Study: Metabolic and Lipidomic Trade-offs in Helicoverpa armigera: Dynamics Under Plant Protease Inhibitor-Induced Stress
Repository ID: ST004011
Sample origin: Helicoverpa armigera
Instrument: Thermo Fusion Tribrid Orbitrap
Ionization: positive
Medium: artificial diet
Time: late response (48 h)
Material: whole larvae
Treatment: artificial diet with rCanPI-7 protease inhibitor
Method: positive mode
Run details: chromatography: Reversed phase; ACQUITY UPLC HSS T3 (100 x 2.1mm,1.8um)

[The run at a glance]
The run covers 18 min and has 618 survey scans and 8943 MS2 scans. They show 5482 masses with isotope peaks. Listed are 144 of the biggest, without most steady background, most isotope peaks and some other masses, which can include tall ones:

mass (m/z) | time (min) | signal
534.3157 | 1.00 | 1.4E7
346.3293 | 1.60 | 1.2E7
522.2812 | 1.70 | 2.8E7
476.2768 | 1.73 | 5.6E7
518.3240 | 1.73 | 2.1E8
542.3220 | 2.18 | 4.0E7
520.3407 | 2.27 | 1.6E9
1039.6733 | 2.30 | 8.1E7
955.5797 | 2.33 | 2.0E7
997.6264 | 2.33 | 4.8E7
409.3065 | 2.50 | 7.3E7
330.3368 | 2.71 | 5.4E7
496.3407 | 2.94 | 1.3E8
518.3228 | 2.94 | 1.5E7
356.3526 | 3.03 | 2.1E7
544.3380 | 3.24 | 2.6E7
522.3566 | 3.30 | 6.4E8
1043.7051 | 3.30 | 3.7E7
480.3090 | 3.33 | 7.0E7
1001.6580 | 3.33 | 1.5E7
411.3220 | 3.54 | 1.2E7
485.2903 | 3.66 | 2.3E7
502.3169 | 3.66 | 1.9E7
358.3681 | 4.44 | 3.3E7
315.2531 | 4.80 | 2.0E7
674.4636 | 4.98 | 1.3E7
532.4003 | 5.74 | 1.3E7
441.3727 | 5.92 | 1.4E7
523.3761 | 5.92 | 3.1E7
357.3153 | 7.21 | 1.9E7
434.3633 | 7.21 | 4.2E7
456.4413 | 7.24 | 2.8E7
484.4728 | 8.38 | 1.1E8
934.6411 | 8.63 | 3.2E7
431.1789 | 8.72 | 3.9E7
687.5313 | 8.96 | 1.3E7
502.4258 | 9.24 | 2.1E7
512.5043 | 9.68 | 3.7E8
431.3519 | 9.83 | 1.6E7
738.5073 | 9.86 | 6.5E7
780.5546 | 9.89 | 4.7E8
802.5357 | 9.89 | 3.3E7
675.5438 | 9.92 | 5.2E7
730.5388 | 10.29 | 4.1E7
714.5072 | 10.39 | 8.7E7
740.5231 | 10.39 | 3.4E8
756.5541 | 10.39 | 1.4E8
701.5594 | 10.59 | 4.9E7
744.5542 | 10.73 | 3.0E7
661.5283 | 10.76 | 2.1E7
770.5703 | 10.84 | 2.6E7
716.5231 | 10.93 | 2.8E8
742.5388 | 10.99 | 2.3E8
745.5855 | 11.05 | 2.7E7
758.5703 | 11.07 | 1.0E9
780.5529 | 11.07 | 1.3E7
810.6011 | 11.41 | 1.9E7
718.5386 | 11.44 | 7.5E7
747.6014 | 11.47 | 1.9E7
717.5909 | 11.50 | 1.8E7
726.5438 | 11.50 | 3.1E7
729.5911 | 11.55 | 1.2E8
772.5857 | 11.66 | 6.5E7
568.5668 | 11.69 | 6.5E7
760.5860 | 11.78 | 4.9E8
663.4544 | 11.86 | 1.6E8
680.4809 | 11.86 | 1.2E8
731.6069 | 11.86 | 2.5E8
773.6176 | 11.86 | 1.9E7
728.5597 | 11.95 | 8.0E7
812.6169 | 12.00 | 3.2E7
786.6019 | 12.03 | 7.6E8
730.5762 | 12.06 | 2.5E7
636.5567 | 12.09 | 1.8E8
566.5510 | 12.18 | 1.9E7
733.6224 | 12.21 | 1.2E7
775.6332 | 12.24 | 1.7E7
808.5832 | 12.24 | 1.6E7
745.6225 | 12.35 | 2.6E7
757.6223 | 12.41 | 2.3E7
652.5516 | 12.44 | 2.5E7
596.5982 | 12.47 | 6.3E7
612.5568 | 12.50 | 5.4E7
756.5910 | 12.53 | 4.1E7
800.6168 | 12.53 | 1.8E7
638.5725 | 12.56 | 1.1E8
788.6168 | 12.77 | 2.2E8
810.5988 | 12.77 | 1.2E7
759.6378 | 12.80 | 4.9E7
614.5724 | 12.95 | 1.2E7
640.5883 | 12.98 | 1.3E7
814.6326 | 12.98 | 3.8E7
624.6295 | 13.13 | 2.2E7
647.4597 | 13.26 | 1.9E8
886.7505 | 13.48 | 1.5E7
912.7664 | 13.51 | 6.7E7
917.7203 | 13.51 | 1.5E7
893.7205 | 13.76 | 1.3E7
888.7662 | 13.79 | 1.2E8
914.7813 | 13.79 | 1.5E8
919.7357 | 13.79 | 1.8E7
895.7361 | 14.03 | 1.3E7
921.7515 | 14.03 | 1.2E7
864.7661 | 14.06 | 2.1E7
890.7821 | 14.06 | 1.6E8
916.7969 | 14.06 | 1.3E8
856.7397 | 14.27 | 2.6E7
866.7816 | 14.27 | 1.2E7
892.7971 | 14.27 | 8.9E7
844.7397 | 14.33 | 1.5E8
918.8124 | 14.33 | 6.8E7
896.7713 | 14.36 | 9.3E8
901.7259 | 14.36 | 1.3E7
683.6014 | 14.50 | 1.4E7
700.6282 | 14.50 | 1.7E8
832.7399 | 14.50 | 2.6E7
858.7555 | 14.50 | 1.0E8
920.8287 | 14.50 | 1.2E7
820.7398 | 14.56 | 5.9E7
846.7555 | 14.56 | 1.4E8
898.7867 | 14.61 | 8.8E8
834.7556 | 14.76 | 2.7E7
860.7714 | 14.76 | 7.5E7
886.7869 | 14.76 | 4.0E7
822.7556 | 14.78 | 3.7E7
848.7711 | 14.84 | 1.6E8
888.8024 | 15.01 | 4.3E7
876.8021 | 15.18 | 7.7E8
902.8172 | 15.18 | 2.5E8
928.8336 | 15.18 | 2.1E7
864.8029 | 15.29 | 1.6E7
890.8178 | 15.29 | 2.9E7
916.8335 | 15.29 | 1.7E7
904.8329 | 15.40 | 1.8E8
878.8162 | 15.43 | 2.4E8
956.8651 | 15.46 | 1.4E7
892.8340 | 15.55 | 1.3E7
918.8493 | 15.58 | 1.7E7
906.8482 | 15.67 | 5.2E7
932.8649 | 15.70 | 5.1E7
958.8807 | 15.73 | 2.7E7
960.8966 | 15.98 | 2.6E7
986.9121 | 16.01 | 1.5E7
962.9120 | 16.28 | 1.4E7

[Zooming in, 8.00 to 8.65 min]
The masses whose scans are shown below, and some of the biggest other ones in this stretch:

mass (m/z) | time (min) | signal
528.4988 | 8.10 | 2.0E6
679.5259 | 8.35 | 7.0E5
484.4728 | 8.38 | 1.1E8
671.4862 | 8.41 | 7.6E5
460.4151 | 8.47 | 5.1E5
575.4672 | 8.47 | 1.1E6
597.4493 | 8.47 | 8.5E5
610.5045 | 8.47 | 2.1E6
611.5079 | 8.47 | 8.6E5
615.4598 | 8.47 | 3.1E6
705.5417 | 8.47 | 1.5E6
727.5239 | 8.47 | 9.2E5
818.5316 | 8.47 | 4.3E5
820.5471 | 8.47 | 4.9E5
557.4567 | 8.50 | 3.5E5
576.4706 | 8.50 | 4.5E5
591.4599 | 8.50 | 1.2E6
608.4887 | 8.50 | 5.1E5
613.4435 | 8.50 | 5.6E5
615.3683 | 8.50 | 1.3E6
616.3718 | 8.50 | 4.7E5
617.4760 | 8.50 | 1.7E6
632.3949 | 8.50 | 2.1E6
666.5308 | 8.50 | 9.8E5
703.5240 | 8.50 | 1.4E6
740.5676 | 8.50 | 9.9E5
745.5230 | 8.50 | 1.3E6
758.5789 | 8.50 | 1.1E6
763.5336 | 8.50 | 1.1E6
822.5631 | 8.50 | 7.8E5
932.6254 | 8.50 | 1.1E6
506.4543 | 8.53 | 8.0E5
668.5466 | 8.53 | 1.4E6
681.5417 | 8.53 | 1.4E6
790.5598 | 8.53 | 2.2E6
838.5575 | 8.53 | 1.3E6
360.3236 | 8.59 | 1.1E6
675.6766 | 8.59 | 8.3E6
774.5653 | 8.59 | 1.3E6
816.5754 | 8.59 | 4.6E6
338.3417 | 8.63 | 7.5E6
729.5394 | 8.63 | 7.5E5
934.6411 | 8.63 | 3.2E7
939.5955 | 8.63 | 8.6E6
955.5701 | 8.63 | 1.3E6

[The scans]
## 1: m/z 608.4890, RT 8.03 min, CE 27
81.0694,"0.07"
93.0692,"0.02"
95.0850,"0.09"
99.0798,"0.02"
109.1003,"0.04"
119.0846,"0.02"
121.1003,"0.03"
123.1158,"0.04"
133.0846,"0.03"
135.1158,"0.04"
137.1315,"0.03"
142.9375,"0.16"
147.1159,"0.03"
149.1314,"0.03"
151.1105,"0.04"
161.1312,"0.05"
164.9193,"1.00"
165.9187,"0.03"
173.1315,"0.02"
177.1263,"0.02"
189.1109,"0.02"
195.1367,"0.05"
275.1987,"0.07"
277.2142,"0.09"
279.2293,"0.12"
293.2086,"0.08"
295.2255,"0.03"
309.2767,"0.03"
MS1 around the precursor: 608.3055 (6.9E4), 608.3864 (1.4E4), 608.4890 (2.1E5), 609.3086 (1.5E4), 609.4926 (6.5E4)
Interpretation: Fragments with one fitting formula: 95.0850 C7H11+, 81.0694 C6H9+. No formula scored well. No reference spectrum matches.

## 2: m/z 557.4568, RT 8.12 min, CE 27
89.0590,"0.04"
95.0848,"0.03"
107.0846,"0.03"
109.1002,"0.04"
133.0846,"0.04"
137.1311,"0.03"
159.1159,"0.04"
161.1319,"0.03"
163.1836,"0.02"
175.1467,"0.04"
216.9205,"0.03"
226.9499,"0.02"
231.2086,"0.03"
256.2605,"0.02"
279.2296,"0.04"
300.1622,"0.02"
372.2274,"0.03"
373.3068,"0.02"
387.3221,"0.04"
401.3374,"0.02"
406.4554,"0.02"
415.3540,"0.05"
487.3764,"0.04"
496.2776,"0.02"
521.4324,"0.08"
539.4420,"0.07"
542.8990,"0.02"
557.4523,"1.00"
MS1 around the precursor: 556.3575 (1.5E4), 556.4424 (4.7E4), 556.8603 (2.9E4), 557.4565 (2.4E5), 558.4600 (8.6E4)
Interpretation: Tentative composition C36H61O4+. A better scan would help confirm this.
Peaks: 95.0848: C7H11+; 107.0846: C8H11+; 109.1002: C8H13+; 137.1311: C10H17+; 159.1159: C12H15+; 161.1319: C12H17+; 175.1467: C13H19+; 231.2086: C17H27+; 279.2296: C18H31O2+; 373.3068: C25H41O2+; 387.3221: C26H43O2+; 401.3374: C27H45O2+; 415.3540: C28H47O2+; 487.3764: C31H51O4+; 521.4324: C36H57O2+; 539.4420: C36H59O3+; 557.4523: precursor

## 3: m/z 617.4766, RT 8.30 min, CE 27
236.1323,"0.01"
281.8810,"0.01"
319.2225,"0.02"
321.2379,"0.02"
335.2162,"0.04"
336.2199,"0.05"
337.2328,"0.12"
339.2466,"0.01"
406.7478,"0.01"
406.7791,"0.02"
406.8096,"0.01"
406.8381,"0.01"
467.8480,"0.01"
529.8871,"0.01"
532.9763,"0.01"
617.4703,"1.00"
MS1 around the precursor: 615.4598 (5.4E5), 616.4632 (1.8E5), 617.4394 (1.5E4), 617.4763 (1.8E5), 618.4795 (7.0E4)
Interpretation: Tentative composition C36H66NaO6+. This ion alone may not settle the call.
Peaks: 319.2225: C18H32NaO3+; 321.2379: C18H34NaO3+; 335.2162: C18H32NaO4+; 337.2328: C18H34NaO4+; 617.4703: precursor

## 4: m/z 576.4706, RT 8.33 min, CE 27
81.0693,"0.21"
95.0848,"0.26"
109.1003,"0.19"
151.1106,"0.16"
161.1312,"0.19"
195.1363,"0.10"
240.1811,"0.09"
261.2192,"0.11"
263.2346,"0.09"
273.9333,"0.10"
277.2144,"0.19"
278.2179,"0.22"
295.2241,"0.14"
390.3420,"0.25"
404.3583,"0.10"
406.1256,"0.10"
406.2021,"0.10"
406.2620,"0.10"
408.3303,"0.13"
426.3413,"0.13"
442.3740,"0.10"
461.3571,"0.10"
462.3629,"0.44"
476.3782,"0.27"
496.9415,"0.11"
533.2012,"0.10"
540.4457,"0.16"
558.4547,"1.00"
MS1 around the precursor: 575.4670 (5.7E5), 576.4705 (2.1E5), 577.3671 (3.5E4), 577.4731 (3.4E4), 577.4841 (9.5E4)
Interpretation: Tentative composition C36H63O5+. What was isolated is the M+1 isotope of that ion.

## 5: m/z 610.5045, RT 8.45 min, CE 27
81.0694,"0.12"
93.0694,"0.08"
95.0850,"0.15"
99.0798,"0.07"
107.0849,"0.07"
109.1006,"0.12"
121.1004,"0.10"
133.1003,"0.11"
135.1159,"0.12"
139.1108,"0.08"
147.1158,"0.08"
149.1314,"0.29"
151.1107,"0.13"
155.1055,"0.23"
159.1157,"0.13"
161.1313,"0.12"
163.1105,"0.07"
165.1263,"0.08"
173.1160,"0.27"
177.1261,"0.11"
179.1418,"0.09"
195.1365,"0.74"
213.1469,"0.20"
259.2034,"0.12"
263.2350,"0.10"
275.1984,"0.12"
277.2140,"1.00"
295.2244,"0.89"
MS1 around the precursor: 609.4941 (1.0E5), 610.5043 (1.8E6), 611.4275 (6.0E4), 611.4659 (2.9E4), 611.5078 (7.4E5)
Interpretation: Ion C36H68NO6+, likely [M+NH4]+ of C36H64O6; structure open.
Peaks: 81.0694: C6H9+; 93.0694: C7H9+; 95.0850: C7H11+; 99.0798: C6H11O+; 107.0849: C8H11+; 109.1006: C8H13+; 121.1004: C9H13+; 133.1003: C10H13+; 135.1159: C10H15+; 139.1108: C9H15O+; 147.1158: C11H15+; 149.1314: C11H17+; 151.1107: C10H15O+; 155.1055: C9H15O2+; 159.1157: C12H15+; 161.1313: C12H17+; 163.1105: C11H15O+; 165.1263: C11H17O+; 173.1160: C9H17O3+; 177.1261: C12H17O+; 179.1418: C12H19O+; 195.1365: C12H19O2+; 213.1469: C12H21O3+; 259.2034: C18H27O+; 263.2350: C18H31O+; 275.1984: C18H27O2+; 277.2140: C18H29O2+; 295.2244: C18H31O3+

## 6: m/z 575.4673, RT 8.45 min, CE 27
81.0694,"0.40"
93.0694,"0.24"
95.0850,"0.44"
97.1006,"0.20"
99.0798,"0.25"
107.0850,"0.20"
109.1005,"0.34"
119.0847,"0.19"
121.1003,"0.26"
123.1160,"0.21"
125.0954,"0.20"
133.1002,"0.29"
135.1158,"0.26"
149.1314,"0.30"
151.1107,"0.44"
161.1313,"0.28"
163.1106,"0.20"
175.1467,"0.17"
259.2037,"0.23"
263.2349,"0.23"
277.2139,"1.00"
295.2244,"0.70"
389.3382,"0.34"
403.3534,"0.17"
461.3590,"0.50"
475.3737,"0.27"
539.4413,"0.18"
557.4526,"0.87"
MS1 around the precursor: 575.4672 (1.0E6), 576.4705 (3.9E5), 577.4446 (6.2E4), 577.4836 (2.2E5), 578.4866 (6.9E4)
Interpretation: Tentative composition C36H63O5+. A better scan would help confirm this.
Peaks: 81.0694: C6H9+; 93.0694: C7H9+; 95.0850: C7H11+; 97.1006: C7H13+; 99.0798: C6H11O+; 107.0850: C8H11+; 109.1005: C8H13+; 119.0847: C9H11+; 121.1003: C9H13+; 123.1160: C9H15+; 125.0954: C8H13O+; 133.1002: C10H13+; 135.1158: C10H15+; 149.1314: C11H17+; 151.1107: C10H15O+; 161.1313: C12H17+; 163.1106: C11H15O+; 175.1467: C13H19+; 259.2037: C18H27O+; 263.2349: C18H31O+; 277.2139: C18H29O2+; 295.2244: C18H31O3+; 389.3382: C26H45O2+; 403.3534: C27H47O2+; 461.3590: C29H49O4+; 475.3737: C30H51O4+; 539.4413: C36H59O3+; 557.4526: C36H61O4+

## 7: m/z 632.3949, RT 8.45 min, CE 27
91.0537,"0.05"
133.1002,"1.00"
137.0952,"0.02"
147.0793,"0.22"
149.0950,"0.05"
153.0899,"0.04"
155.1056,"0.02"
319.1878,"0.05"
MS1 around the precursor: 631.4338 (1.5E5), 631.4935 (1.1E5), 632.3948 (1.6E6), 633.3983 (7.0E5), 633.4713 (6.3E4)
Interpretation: Ranked ion formulas (unconfirmed): C39H54NO6+ 0.79; C32H59NO9P+ 0.20. If C39H54NO6+: assigned product ions: 319.1878 C19H27O4+, 153.0899 C9H13O2+, 149.0950 C10H13O+, 147.0793 C10H11O+, 133.1002 C10H13+, 91.0537 C7H7+. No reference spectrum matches.

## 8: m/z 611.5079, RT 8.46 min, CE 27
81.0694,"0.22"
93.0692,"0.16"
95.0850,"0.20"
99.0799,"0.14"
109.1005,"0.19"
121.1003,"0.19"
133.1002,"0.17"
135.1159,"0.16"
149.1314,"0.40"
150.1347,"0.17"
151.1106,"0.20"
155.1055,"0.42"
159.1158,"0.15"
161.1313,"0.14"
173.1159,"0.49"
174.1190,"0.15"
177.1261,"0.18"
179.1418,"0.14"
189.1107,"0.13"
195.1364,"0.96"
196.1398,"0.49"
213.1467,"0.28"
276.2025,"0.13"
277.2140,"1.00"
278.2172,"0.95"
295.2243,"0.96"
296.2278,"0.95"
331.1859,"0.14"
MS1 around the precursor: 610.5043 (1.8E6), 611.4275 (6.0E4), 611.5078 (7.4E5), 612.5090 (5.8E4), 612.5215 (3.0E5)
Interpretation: Ion C36H68NO6+, likely [M+NH4]+ of C36H64O6; structure open. What was isolated is the M+1 isotope of that ion.

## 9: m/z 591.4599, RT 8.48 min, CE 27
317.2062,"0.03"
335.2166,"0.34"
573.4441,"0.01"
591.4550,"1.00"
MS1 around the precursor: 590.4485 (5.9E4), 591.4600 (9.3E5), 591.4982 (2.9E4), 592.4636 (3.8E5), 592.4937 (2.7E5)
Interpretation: Ion formula C34H64NaO6+; adduct and structure open. A better scan would help confirm this.
Peaks: 317.2062: C18H30NaO3+; 335.2166: C18H32NaO4+; 591.4550: precursor

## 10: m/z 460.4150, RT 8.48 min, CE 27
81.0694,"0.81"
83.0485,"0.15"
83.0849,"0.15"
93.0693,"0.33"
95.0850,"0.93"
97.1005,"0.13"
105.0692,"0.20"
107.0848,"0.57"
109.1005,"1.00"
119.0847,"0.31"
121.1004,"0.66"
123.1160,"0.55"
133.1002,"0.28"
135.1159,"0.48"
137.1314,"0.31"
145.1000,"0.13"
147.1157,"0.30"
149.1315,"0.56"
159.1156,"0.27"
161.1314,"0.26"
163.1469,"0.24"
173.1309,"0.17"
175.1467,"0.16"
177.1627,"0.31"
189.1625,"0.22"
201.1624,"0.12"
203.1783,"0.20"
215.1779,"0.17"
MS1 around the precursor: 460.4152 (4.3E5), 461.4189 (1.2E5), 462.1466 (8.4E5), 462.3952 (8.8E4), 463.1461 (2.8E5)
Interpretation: Ion C30H54NO2+, likely [M+NH4]+ of C30H50O2; structure open. Likely class: Prenol lipids.
Peaks: 81.0694: C6H9+; 83.0485: C5H7O+; 83.0849: C6H11+; 93.0693: C7H9+; 95.0850: C7H11+; 97.1005: C7H13+; 105.0692: C8H9+; 107.0848: C8H11+; 109.1005: C8H13+; 119.0847: C9H11+; 121.1004: C9H13+; 123.1160: C9H15+; 133.1002: C10H13+; 135.1159: C10H15+; 137.1314: C10H17+; 145.1000: C11H13+; 147.1157: C11H15+; 149.1315: C11H17+; 159.1156: C12H15+; 161.1314: C12H17+; 163.1469: C12H19+; 173.1309: C13H17+; 175.1467: C13H19+; 177.1627: C13H21+; 189.1625: C14H21+; 201.1624: C15H21+; 203.1783: C15H23+; 215.1779: C16H23+
Ranked candidates for C30H50O2 [M+NH4]+: diepoxysqualene, CC(=CCCC=C(C)CCC=C(C)CCC1OC1(C)C)CCC=C(C)CCC1OC1(C)C (20%); CC(=CCCC=C(C)CCC1OC1(C)C)CCC=C(C)CCC=C(C)CCC1OC1(C)C (3%); other (77%)

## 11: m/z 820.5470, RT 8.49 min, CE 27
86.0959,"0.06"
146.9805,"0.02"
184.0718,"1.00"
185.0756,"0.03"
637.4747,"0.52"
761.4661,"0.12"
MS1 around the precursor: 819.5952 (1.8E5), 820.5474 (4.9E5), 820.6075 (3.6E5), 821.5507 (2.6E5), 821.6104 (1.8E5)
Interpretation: Probably PC 38:7;O, C46H78NO9P, as [M+H]+. A better scan would help confirm this.
Peaks: 86.0959: C5H12N+; 184.0718: C5H15NO4P+; 637.4747: C34H70O8P+

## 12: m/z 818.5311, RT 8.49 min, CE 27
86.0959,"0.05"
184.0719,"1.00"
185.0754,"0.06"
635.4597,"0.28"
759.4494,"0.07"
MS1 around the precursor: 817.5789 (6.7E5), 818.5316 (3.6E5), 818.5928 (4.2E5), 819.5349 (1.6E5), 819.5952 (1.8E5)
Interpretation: Probably PC 38:8;O, C46H76NO9P, as [M+H]+. A better scan would help confirm this. The spectrum may be mixed.
Peaks: 86.0959: C5H12N+; 184.0719: C5H15NO4P+; 635.4597: C34H68O8P+

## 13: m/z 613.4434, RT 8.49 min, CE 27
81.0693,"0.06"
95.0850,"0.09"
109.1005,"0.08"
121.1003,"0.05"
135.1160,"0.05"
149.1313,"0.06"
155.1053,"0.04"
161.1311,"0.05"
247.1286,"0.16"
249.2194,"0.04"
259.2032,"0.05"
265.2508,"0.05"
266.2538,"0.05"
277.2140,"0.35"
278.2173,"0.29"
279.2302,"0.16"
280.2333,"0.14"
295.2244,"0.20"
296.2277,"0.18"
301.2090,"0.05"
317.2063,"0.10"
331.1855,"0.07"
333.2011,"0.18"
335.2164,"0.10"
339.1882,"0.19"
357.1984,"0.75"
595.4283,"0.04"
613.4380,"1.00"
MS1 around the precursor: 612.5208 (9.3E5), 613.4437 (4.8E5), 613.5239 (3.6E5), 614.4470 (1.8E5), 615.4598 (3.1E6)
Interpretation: Fragments with one fitting formula: 161.1311 C12H17+, 149.1313 C11H17+, 135.1160 C10H15+, 121.1003 C9H13+, 109.1005 C8H13+, 95.0850 C7H11+, 81.0693 C6H9+. No formula scored well. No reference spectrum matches.

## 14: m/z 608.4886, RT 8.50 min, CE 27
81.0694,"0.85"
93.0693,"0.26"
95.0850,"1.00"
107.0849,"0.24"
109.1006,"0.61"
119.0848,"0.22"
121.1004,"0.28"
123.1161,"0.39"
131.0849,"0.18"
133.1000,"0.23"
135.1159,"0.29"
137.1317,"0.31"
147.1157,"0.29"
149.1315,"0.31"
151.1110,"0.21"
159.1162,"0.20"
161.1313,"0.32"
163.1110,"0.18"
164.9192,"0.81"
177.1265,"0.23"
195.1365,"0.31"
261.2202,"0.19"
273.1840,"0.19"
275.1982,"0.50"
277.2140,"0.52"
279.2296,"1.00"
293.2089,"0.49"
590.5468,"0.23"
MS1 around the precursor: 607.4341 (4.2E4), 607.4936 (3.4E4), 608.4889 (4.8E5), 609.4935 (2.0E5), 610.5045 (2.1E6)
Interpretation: Tentative composition C34H67NNaO6+. This ion alone may not settle the call.
Peaks: 81.0694: C6H9+; 93.0693: C7H9+; 95.0850: C7H11+; 107.0849: C8H11+; 109.1006: C8H13+; 119.0848: C9H11+; 121.1004: C9H13+; 123.1161: C9H15+; 131.0849: C10H11+; 133.1000: C10H13+; 135.1159: C10H15+; 137.1317: C10H17+; 147.1157: C11H15+; 149.1315: C11H17+; 151.1110: C10H15O+; 159.1162: C12H15+; 161.1313: C12H17+; 163.1110: C11H15O+; 177.1265: C12H17O+; 195.1365: C12H19O2+; 261.2202: C18H29O+; 273.1840: C18H25O2+; 275.1982: C18H27O2+; 277.2140: C18H29O2+; 279.2296: C18H31O2+; 293.2089: C18H29O3+

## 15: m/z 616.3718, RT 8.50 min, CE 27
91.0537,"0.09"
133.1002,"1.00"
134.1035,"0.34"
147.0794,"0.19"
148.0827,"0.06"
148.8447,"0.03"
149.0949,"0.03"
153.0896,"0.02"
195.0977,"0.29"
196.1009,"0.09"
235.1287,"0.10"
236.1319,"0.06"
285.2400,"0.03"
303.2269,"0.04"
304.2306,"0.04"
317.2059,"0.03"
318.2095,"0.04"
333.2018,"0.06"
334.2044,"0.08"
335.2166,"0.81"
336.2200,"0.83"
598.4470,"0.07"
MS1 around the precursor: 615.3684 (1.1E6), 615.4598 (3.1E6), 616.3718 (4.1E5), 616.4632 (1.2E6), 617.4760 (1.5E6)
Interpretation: Fragments with one fitting formula: 133.1002 C10H13+, 91.0537 C7H7+. No formula scored well. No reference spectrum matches. The spectrum may be mixed.

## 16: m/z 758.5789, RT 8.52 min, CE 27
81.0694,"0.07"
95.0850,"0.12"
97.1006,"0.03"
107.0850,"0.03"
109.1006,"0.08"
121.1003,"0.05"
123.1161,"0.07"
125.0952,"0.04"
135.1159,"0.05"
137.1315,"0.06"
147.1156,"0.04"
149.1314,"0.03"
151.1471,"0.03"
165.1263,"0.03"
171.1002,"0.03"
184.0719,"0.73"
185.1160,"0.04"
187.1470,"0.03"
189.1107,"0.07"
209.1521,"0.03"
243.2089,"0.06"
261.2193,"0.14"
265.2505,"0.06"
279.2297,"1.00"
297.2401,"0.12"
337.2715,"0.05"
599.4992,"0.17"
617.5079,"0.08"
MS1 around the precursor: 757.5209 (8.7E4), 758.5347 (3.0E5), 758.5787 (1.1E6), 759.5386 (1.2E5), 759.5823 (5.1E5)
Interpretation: Fragments with one fitting formula: 137.1315 C10H17+, 135.1159 C10H15+, 123.1161 C9H15+, 121.1003 C9H13+, 109.1006 C8H13+, 95.0850 C7H11+, 81.0694 C6H9+. No formula scored well. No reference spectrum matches.

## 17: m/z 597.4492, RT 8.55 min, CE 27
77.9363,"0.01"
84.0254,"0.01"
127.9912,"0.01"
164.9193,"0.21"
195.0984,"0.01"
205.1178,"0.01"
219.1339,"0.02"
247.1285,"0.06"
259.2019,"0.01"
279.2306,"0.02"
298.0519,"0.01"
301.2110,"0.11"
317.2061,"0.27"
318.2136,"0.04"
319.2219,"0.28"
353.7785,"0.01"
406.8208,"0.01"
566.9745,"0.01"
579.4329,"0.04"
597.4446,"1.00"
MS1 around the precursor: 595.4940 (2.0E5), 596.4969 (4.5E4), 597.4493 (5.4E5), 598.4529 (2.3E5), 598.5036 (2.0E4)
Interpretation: Tentative composition C36H62NaO5+. This ion alone may not settle the call.
Peaks: 205.1178: C11H18NaO2+; 219.1339: C12H20NaO2+; 247.1285: C13H20NaO3+; 259.2019: C16H28NaO+; 279.2306: C18H31O2+; 301.2110: C18H30NaO2+; 317.2061: C18H30NaO3+; 319.2219: C18H32NaO3+; 579.4329: C36H60NaO4+; 597.4446: precursor

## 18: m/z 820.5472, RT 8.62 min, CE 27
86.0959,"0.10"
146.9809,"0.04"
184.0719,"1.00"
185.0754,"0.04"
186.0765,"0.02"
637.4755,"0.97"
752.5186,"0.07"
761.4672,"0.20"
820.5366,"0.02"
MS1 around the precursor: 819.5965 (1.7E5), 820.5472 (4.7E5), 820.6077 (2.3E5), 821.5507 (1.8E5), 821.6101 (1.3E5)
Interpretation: Probably PC 38:7;O, C46H78NO9P, as [M+H]+. A better scan would help confirm this.
Peaks: 86.0959: C5H12N+; 184.0719: C5H15NO4P+; 637.4755: C34H70O8P+; 752.5186: C42H75NO8P+; 820.5366: precursor

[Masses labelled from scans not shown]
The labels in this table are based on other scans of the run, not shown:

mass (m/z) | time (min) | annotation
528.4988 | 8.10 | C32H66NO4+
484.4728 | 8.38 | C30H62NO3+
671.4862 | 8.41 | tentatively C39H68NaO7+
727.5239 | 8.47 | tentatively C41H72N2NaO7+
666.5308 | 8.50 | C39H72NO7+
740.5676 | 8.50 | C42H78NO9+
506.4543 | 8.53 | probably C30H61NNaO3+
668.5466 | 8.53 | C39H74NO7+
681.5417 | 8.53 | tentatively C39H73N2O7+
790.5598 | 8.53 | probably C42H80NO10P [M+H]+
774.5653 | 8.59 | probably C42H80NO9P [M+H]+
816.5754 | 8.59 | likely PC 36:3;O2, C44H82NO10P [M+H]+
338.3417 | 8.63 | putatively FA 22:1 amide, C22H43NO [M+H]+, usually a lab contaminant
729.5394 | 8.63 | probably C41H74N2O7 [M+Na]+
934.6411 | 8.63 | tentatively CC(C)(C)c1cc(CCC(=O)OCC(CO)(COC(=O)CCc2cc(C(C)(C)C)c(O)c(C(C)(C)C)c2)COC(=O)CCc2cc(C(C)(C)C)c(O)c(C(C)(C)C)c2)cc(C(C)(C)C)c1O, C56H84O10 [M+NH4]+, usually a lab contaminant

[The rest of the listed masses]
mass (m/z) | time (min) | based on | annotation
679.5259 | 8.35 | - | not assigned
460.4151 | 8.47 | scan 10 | probably C30H50O2 [M+NH4]+
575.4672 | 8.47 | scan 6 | tentatively C36H63O5+
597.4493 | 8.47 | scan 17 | tentatively C36H62NaO5+
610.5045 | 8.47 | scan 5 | probably C36H64O6 [M+NH4]+
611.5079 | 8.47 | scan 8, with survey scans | probably an isotope peak of 610.5045
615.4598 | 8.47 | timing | probably [M+Na]+ of the molecule that gives 610.5045 (C36H64O6)
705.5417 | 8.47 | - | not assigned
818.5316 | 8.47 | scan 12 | likely PC 38:8;O, C46H76NO9P [M+H]+ (the spectrum may be mixed)
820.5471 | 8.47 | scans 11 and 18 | likely PC 38:7;O, C46H78NO9P [M+H]+
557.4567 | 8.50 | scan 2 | tentatively C36H61O4+
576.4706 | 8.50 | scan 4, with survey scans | probably an isotope peak of 575.4672
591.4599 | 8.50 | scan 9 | probably C34H64NaO6+
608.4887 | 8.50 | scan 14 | tentatively C34H67NNaO6+
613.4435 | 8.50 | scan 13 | not assigned
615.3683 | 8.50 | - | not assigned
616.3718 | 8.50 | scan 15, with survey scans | probably an isotope peak of 615.3683
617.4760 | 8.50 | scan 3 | tentatively C36H66NaO6+
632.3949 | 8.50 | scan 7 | not assigned
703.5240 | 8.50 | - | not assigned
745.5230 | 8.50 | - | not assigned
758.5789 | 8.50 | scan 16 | not assigned
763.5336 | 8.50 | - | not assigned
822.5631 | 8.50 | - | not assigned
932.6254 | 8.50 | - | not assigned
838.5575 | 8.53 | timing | probably [M+Na]+ of the molecule that gives 816.5754 (likely PC 36:3;O2)
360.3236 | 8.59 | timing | probably [M+Na]+ of the molecule that gives 338.3417 (putatively FA 22:1 amide), usually a lab contaminant
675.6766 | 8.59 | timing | probably [2M+H]+ of the molecule that gives 338.3417 (putatively FA 22:1 amide), usually a lab contaminant
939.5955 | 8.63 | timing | probably [M+Na]+ of the molecule that gives 934.6411 (C56H84O10), usually a lab contaminant
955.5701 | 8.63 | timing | probably [M+K]+ of the molecule that gives 934.6411 (C56H84O10), usually a lab contaminant

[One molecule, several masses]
- At 8.47 min, 2 masses probably come from one molecule, C36H64O6: 610.5045 [M+NH4]+ and 615.4598 [M+Na]+.
- At 8.59 min, 2 masses probably come from one molecule, likely PC 36:3;O2 (C44H82NO10P): 816.5754 [M+H]+ and 838.5575 [M+Na]+.
- At 8.63 min, 3 masses probably come from one molecule, putatively FA 22:1 amide (C22H43NO), usually a lab contaminant: 338.3417 [M+H]+, 360.3236 [M+Na]+ and 675.6766 [2M+H]+.
- At 8.63 min, 3 masses probably come from one molecule, tentatively CC(C)(C)c1cc(CCC(=O)OCC(CO)(COC(=O)CCc2cc(C(C)(C)C)c(O)c(C(C)(C)C)c2)COC(=O)CCc2cc(C(C)(C)C)c(O)c(C(C)(C)C)c2)cc(C(C)(C)C)c1O (C56H84O10), usually a lab contaminant: 934.6411 [M+NH4]+, 939.5955 [M+Na]+ and 955.5701 [M+K]+.